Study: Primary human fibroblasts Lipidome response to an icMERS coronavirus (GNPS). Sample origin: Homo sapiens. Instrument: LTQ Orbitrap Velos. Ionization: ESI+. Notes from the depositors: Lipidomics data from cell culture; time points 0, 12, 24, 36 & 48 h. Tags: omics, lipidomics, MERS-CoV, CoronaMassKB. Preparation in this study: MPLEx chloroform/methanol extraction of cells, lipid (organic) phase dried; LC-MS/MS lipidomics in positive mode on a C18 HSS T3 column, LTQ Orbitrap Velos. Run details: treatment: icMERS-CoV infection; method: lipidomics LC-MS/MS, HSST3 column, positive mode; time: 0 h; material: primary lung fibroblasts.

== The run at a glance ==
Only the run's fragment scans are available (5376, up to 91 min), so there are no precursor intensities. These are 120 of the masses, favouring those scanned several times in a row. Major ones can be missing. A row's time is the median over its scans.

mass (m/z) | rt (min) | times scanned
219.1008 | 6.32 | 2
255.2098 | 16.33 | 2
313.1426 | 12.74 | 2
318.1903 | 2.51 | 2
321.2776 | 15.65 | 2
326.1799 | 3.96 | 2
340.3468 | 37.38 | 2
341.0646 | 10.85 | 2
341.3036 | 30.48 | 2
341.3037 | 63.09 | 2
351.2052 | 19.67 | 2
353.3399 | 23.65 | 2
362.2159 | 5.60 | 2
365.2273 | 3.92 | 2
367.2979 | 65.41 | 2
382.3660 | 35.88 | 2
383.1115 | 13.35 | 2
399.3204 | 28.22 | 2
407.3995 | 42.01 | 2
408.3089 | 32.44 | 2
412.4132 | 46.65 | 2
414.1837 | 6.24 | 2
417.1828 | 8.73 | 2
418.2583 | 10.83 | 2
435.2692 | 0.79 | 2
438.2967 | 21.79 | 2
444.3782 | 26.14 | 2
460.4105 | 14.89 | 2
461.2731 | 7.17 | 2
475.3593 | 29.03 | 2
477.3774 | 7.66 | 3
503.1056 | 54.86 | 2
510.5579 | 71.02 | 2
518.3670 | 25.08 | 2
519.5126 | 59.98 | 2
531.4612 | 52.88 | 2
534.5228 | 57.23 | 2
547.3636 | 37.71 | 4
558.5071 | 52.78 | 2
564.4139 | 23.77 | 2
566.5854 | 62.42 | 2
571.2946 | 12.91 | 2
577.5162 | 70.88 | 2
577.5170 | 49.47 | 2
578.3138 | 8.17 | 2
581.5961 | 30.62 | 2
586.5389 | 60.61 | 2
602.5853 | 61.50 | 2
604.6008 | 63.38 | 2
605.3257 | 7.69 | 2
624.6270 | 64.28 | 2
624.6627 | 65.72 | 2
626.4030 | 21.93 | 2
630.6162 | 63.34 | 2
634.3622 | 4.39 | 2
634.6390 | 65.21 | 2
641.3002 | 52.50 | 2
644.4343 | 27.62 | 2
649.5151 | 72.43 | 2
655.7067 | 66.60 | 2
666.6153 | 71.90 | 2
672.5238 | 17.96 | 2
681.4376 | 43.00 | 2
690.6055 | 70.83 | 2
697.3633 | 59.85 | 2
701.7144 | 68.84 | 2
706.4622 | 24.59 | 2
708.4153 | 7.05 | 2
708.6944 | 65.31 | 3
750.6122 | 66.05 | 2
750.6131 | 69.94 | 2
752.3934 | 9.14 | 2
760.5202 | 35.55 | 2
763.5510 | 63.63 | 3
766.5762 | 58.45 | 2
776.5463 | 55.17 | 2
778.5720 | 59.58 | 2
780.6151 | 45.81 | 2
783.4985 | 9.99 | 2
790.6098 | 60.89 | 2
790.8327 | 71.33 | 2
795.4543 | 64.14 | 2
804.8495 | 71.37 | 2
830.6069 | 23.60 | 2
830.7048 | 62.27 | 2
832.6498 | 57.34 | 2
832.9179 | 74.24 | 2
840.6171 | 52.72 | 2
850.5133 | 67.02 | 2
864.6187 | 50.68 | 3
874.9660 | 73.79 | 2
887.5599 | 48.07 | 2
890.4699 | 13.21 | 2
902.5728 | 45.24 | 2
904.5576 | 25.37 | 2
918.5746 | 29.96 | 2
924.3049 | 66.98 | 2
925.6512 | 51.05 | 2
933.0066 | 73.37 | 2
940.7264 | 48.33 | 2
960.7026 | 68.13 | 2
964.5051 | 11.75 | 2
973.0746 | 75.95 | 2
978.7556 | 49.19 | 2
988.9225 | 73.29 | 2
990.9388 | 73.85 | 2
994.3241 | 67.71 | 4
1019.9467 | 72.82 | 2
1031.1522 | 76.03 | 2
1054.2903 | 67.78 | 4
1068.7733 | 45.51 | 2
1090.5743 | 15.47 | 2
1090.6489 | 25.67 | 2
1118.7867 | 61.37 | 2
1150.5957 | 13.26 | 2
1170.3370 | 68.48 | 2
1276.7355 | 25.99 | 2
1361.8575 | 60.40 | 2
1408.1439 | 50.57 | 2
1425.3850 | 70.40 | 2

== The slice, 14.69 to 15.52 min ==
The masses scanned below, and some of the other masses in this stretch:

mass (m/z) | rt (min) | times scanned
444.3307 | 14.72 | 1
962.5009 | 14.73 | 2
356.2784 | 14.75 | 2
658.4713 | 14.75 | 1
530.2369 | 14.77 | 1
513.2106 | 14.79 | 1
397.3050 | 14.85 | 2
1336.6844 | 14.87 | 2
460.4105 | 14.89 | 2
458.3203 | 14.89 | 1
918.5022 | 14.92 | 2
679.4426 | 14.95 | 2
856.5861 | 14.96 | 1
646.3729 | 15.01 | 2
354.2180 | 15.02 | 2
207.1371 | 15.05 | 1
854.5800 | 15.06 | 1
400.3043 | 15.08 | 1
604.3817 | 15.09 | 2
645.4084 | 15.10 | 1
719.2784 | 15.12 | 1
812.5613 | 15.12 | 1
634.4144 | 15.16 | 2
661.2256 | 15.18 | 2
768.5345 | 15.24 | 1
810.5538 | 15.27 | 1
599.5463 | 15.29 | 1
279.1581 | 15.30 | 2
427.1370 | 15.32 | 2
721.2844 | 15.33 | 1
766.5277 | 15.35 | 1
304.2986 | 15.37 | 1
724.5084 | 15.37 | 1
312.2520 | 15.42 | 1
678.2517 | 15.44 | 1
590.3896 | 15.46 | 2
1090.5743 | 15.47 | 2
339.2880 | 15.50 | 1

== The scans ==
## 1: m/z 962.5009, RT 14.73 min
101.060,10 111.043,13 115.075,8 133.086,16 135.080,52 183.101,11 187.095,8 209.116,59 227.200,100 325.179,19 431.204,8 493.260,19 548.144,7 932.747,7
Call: By mass alone: 135.080 C9H11O+, 133.086 C6H13O3+, 115.075 C6H11O2+, 101.060 C5H9O2+. Often a marker: 133.086 (polyethylene glycol unit); isomers are possible. Formula: undetermined. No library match.

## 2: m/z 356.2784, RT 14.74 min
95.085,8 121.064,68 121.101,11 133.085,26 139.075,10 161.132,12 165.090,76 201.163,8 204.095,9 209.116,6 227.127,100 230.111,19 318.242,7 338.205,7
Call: [M+NH4]+ of C20H34O4; a weak lead is CC(C)(C)CC(C)(C)c1ccc(OCCOCCOCCO)cc1 or something close to it.
Candidates for C20H34O4 [M+NH4]+, with the chance of each:
  CC(C)(C)CC(C)(C)c1ccc(OCCOCCOCCO)cc1, p=0.45
  CCCCCC(C)(C)c1ccc(OCCOCCOCCO)cc1, p=0.06
  other, p=0.49
Annotated peaks:
  227.127 C12H19O4+
  165.090 C10H13O2+
  161.132 C12H17+
  139.075 C8H11O2+
  121.101 C9H13+
  121.064 C8H9O+
  95.085 C7H11+

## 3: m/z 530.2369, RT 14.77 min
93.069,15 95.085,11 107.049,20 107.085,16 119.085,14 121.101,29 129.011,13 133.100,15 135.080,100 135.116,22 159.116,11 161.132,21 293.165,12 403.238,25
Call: By mass alone: 161.132 C12H17+, 159.116 C12H15+, 135.116 C10H15+, 135.080 C9H11O+, 133.100 C10H13+, 121.101 C9H13+, 119.085 C9H11+, 107.085 C8H11+, 107.049 C7H7O+, 95.085 C7H11+, 93.069 C7H9+. Formula: undetermined. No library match.

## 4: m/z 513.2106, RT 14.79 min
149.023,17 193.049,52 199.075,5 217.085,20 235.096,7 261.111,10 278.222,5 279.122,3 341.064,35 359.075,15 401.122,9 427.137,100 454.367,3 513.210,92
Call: Tentative composition C28H33O9+.
Annotated peaks:
  513.210 C28H33O9+ (precursor)
  427.137 C23H23O8+ loss of C5H10O
  401.122 C21H21O8+
  359.075 C18H15O8+
  341.064 C18H13O7+
  261.111 C15H17O4+
  235.096 C13H15O4+
  217.085 C13H13O3+
  199.075 C13H11O2+
  193.049 C10H9O4+
  149.023 C8H5O3+

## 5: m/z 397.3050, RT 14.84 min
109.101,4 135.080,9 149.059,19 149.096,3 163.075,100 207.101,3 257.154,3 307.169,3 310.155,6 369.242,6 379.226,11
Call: By mass alone: 135.080 C9H11O+. Formula candidates: C22H41N2O4+, score 0.33. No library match.

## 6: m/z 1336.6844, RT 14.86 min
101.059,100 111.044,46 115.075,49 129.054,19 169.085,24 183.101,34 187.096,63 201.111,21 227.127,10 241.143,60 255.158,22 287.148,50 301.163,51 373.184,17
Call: By mass alone: 115.075 C6H11O2+, 111.044 C6H7O2+, 101.059 C5H9O2+. Formula: undetermined. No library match.

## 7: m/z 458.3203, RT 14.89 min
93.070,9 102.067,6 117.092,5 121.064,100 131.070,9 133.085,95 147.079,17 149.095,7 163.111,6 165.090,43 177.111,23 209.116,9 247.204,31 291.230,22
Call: By mass alone: 163.111 C11H15O+, 149.095 C10H13O+, 133.085 C6H13O3+, 131.070 C6H11O3+, 121.064 C8H9O+, 93.070 C7H9+. Often a marker: 133.085 (polyethylene glycol unit); isomers are possible. Formula candidates: C23H44N3O6+, score 0.38. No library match.

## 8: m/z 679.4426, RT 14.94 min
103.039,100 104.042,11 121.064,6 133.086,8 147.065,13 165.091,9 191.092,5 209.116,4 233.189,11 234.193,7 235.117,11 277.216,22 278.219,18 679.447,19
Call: Tentative composition C34H64NO12+. The selected precursor is its M+1 isotope peak.

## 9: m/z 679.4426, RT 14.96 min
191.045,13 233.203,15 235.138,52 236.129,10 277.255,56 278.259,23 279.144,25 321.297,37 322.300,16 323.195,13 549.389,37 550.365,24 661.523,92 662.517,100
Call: Tentative composition C34H64NO12+. The selected precursor is its M+1 isotope peak.

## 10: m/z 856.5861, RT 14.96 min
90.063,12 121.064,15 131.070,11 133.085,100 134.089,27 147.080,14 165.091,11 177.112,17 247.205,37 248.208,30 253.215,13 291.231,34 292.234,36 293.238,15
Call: Tentative composition C43H84NO15+. The selected precursor is its M+2 isotope peak.

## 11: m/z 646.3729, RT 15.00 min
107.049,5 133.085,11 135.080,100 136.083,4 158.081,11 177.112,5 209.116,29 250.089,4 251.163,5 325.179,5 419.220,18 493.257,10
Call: Ion C39H52NO7+, likely [M+NH4]+ of C39H48O7; structure open. Class: Benzene and substituted derivatives.
Candidates for C39H48O7 [M+NH4]+, with the chance of each:
  CC(C)OCC(O)COc1ccc(C(C)(C)c2ccc(OCC(O)COc3ccc(C(C)(C)c4ccc(O)cc4)cc3)cc2)cc1 (in silico), p=0.14
  CC(C)Oc1ccc(C(C)(C)c2ccc(OCC(O)COc3ccc(C(C)(C)c4ccc(OCC(O)CO)cc4)cc3)cc2)cc1 (in silico), p=0.04
  other, p=0.82
Annotated peaks:
  493.257 C30H37O6+
  419.220 C27H31O4+
  325.179 C21H25O3+
  251.163 C15H23O3+
  209.116 C12H17O3+
  158.081 C7H12NO3+
  135.080 C9H11O+
  107.049 C7H7O+

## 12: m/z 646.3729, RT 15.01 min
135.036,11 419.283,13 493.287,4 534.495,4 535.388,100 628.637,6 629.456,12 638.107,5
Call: The ion is C39H52NO7+. This scan alone may not settle the call. Much of the strong signal is not assigned to this ion.

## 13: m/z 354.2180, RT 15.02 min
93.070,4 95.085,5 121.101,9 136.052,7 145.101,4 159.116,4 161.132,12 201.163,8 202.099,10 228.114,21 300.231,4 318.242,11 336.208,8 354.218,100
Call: Neutral losses: H2O to 336.208, HCl to 318.242. By mass alone: 161.132 C12H17+, 159.116 C12H15+, 145.101 C11H13+, 121.101 C9H13+, 95.085 C7H11+, 93.070 C7H9+. Formula: undetermined. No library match.

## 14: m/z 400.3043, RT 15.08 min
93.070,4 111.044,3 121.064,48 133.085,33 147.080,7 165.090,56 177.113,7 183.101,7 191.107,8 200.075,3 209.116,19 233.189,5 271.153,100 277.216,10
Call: Ion C22H42NO5+, likely [M+NH4]+ of C22H38O5; structure open.
Candidates for C22H38O5 [M+NH4]+, with the chance of each:
  Triton X-45(n=4), CC(C)(C)CC(C)(C)c1ccc(OCCOCCOCCOCCO)cc1, p=0.52
  CCCCCC(C)(C)c1ccc(OCCOCCOCCOCCO)cc1, p=0.04
  other, p=0.44
Annotated peaks:
  271.153 C14H23O5+
  209.116 C12H17O3+
  191.107 C12H15O2+
  183.101 C10H15O3+
  165.090 C10H13O2+
  147.080 C10H11O+
  121.064 C8H9O+
  93.070 C7H9+

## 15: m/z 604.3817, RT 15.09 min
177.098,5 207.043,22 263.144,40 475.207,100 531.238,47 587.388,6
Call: The ion is C34H54NO8+. This scan alone may not settle the call. Much of the strong signal is not assigned to this ion.

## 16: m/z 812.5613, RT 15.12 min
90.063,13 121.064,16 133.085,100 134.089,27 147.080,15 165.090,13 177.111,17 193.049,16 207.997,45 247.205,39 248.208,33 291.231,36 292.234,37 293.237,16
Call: Tentative composition C41H80NO14+. The selected precursor is its M+2 isotope peak.

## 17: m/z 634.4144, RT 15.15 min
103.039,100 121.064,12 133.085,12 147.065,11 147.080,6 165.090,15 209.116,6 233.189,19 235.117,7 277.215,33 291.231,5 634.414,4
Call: Ion C32H60NO11+, likely [M+NH4]+ of C32H56O11; structure open.
Candidates for C32H56O11 [M+NH4]+, with the chance of each:
  CC(C)(C)CC(C)(C)c1ccc(OCCOCCOCCOCCOCCOCCOCCOCCOCC(=O)O)cc1 (in silico), p=0.16
  CCCCCCCCc1ccc(OCCOCCOCCOCCOCCOCCOCCOCCOCC(=O)O)cc1, p=0.07
  CCCCCCCCc1ccccc1OCCOCCOCCOCCOCCOCCOCCOCCOCC(=O)O, p=0.04
  other, p=0.73
Annotated peaks:
  634.414 C32H60NO11+ (precursor)
  291.231 C19H31O2+
  277.215 C18H29O2+
  235.117 C10H19O6+
  233.189 C16H25O+
  209.116 C12H17O3+
  165.090 C10H13O2+
  147.080 C10H11O+
  147.065 C6H11O4+
  133.085 C6H13O3+
  121.064 C8H9O+
  103.039 C4H7O3+

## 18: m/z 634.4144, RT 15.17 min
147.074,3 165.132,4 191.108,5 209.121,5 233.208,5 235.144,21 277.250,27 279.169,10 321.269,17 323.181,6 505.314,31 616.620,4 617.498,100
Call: The ion is C32H60NO11+. This scan alone may not settle the call.

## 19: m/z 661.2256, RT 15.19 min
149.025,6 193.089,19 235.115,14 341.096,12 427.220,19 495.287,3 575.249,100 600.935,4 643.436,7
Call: Tentative composition C36H37O12+. This scan alone may not settle the call. Much of the strong signal is not assigned to this ion.

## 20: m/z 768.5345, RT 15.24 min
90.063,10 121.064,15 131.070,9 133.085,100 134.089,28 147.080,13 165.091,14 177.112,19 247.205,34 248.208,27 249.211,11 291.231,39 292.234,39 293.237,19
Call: By mass alone: 133.085 C6H13O3+, 131.070 C6H11O3+, 121.064 C8H9O+. Often a marker: 133.085 (polyethylene glycol unit); isomers are possible. Formula: undetermined. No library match.

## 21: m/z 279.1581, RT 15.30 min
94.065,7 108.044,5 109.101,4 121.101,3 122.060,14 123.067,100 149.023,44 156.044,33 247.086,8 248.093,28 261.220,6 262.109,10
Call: The ion is C16H23O4+. This scan alone may not settle the call. Much of the strong signal is not assigned to this ion.

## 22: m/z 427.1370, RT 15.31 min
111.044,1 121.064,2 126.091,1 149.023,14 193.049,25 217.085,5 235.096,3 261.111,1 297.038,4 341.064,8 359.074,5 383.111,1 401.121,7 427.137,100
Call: Tentative composition C23H23O8+.
Annotated peaks:
  427.137 C23H23O8+ (precursor)
  401.121 C21H21O8+ loss of C2H2
  383.111 C21H19O7+ loss of C2H4O
  359.074 C18H15O8+ loss of C5H8
  341.064 C18H13O7+ loss of C5H10O
  297.038 C16H9O6+
  261.111 C15H17O4+
  235.096 C13H15O4+
  217.085 C13H13O3+
  193.049 C10H9O4+
  149.023 C8H5O3+
  121.064 C8H9O+

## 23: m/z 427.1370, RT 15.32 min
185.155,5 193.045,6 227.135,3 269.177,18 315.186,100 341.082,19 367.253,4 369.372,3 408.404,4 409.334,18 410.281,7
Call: Tentative composition C23H23O8+. This scan alone may not settle the call. Much of the strong signal is not assigned to this ion.

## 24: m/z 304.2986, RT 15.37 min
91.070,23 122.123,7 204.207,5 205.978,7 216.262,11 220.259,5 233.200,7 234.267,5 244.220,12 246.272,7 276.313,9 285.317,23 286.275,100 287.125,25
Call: The ion is C21H38N+. This scan alone may not settle the call.

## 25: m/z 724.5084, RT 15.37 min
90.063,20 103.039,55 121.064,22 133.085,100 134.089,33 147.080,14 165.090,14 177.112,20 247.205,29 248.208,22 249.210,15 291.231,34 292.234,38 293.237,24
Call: By mass alone: 133.085 C6H13O3+, 103.039 C4H7O3+. Often a marker: 133.085 (polyethylene glycol unit); isomers are possible. Formula: undetermined. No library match.

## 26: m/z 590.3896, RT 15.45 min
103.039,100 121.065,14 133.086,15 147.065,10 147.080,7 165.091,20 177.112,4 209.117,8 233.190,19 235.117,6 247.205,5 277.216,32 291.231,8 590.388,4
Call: Ion C30H56NO10+, likely [M+NH4]+ of C30H52O10; structure open.
Candidates for C30H52O10 [M+NH4]+, with the chance of each:
  CC(C)(C)CC(C)(C)c1ccc(OCCOCCOCCOCCOCCOCCOCCOCC(=O)O)cc1 (in silico), p=0.20
  CCCCCCCCc1ccc(OCCOCCOCCOCCOCCOCCOCCOCC(=O)O)cc1, p=0.08
  other, p=0.72
Annotated peaks:
  590.388 C30H56NO10+ (precursor)
  291.231 C19H31O2+
  277.216 C18H29O2+
  247.205 C17H27O+
  235.117 C10H19O6+
  233.190 C16H25O+
  209.117 C12H17O3+
  165.091 C10H13O2+
  147.080 C10H11O+
  147.065 C6H11O4+
  133.086 C6H13O3+
  121.065 C8H9O+
  103.039 C4H7O3+

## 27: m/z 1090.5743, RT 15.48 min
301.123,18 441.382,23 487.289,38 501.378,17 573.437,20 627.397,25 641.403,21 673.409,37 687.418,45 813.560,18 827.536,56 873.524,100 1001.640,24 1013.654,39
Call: Tentative composition C53H88NO22+.
Annotated peaks:
  827.536 C41H79O16+
  813.560 C44H79NO12+•
  687.418 C35H61NO12+•
  641.403 C38H57O8+
  627.397 C33H57NO10+•
  501.378 C28H53O7+
  487.289 C25H43O9+

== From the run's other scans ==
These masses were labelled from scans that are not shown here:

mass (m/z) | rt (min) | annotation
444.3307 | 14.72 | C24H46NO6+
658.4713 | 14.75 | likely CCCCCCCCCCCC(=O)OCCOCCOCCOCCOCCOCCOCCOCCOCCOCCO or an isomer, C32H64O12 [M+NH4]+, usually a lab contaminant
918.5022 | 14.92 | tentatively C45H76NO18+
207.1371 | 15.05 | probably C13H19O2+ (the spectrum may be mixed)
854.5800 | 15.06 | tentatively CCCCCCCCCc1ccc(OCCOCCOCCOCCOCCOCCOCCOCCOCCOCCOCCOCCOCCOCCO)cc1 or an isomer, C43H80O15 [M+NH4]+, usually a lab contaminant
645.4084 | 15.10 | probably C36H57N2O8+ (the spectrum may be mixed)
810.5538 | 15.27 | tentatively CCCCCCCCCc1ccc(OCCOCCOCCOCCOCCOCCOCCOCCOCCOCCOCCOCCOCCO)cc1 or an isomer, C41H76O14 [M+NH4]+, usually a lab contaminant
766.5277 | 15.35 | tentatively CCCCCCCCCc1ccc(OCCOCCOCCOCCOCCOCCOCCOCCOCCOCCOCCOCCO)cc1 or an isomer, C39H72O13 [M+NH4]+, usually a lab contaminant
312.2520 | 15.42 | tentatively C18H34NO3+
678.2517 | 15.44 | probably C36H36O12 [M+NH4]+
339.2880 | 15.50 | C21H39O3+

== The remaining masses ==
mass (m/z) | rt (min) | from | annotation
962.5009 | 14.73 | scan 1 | unknown
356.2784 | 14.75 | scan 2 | tentatively CC(C)(C)CC(C)(C)c1ccc(OCCOCCOCCO)cc1 or an isomer, C20H34O4 [M+NH4]+, usually a lab contaminant
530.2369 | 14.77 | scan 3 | unknown
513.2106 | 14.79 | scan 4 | tentatively C28H33O9+
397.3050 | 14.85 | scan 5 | unknown
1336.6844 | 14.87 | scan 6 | unknown
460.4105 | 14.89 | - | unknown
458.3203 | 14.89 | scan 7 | unknown
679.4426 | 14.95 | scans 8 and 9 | perhaps an isotope peak of C34H64NO12+
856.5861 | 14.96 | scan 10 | perhaps an isotope peak of C43H84NO15+
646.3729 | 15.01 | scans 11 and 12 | probably C39H48O7 [M+NH4]+
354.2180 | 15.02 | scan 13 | unknown
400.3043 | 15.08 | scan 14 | probably C22H38O5 [M+NH4]+
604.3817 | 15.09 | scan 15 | probably C34H54NO8+ (the spectrum may be mixed)
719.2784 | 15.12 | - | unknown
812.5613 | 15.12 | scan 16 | perhaps an isotope peak of C41H80NO14+
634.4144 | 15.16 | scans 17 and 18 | probably C32H56O11 [M+NH4]+
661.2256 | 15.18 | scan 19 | tentatively C36H37O12+ (the spectrum may be mixed)
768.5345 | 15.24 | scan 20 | unknown
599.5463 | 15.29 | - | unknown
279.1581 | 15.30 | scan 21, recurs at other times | probably C16H23O4+ (the spectrum may be mixed) (perhaps background, or a peak's tail)
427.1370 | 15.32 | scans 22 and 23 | tentatively C23H23O8+
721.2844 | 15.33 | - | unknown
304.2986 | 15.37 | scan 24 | probably C21H38N+
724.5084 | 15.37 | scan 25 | unknown
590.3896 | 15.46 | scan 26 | probably C30H52O10 [M+NH4]+
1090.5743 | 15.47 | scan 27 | tentatively C53H88NO22+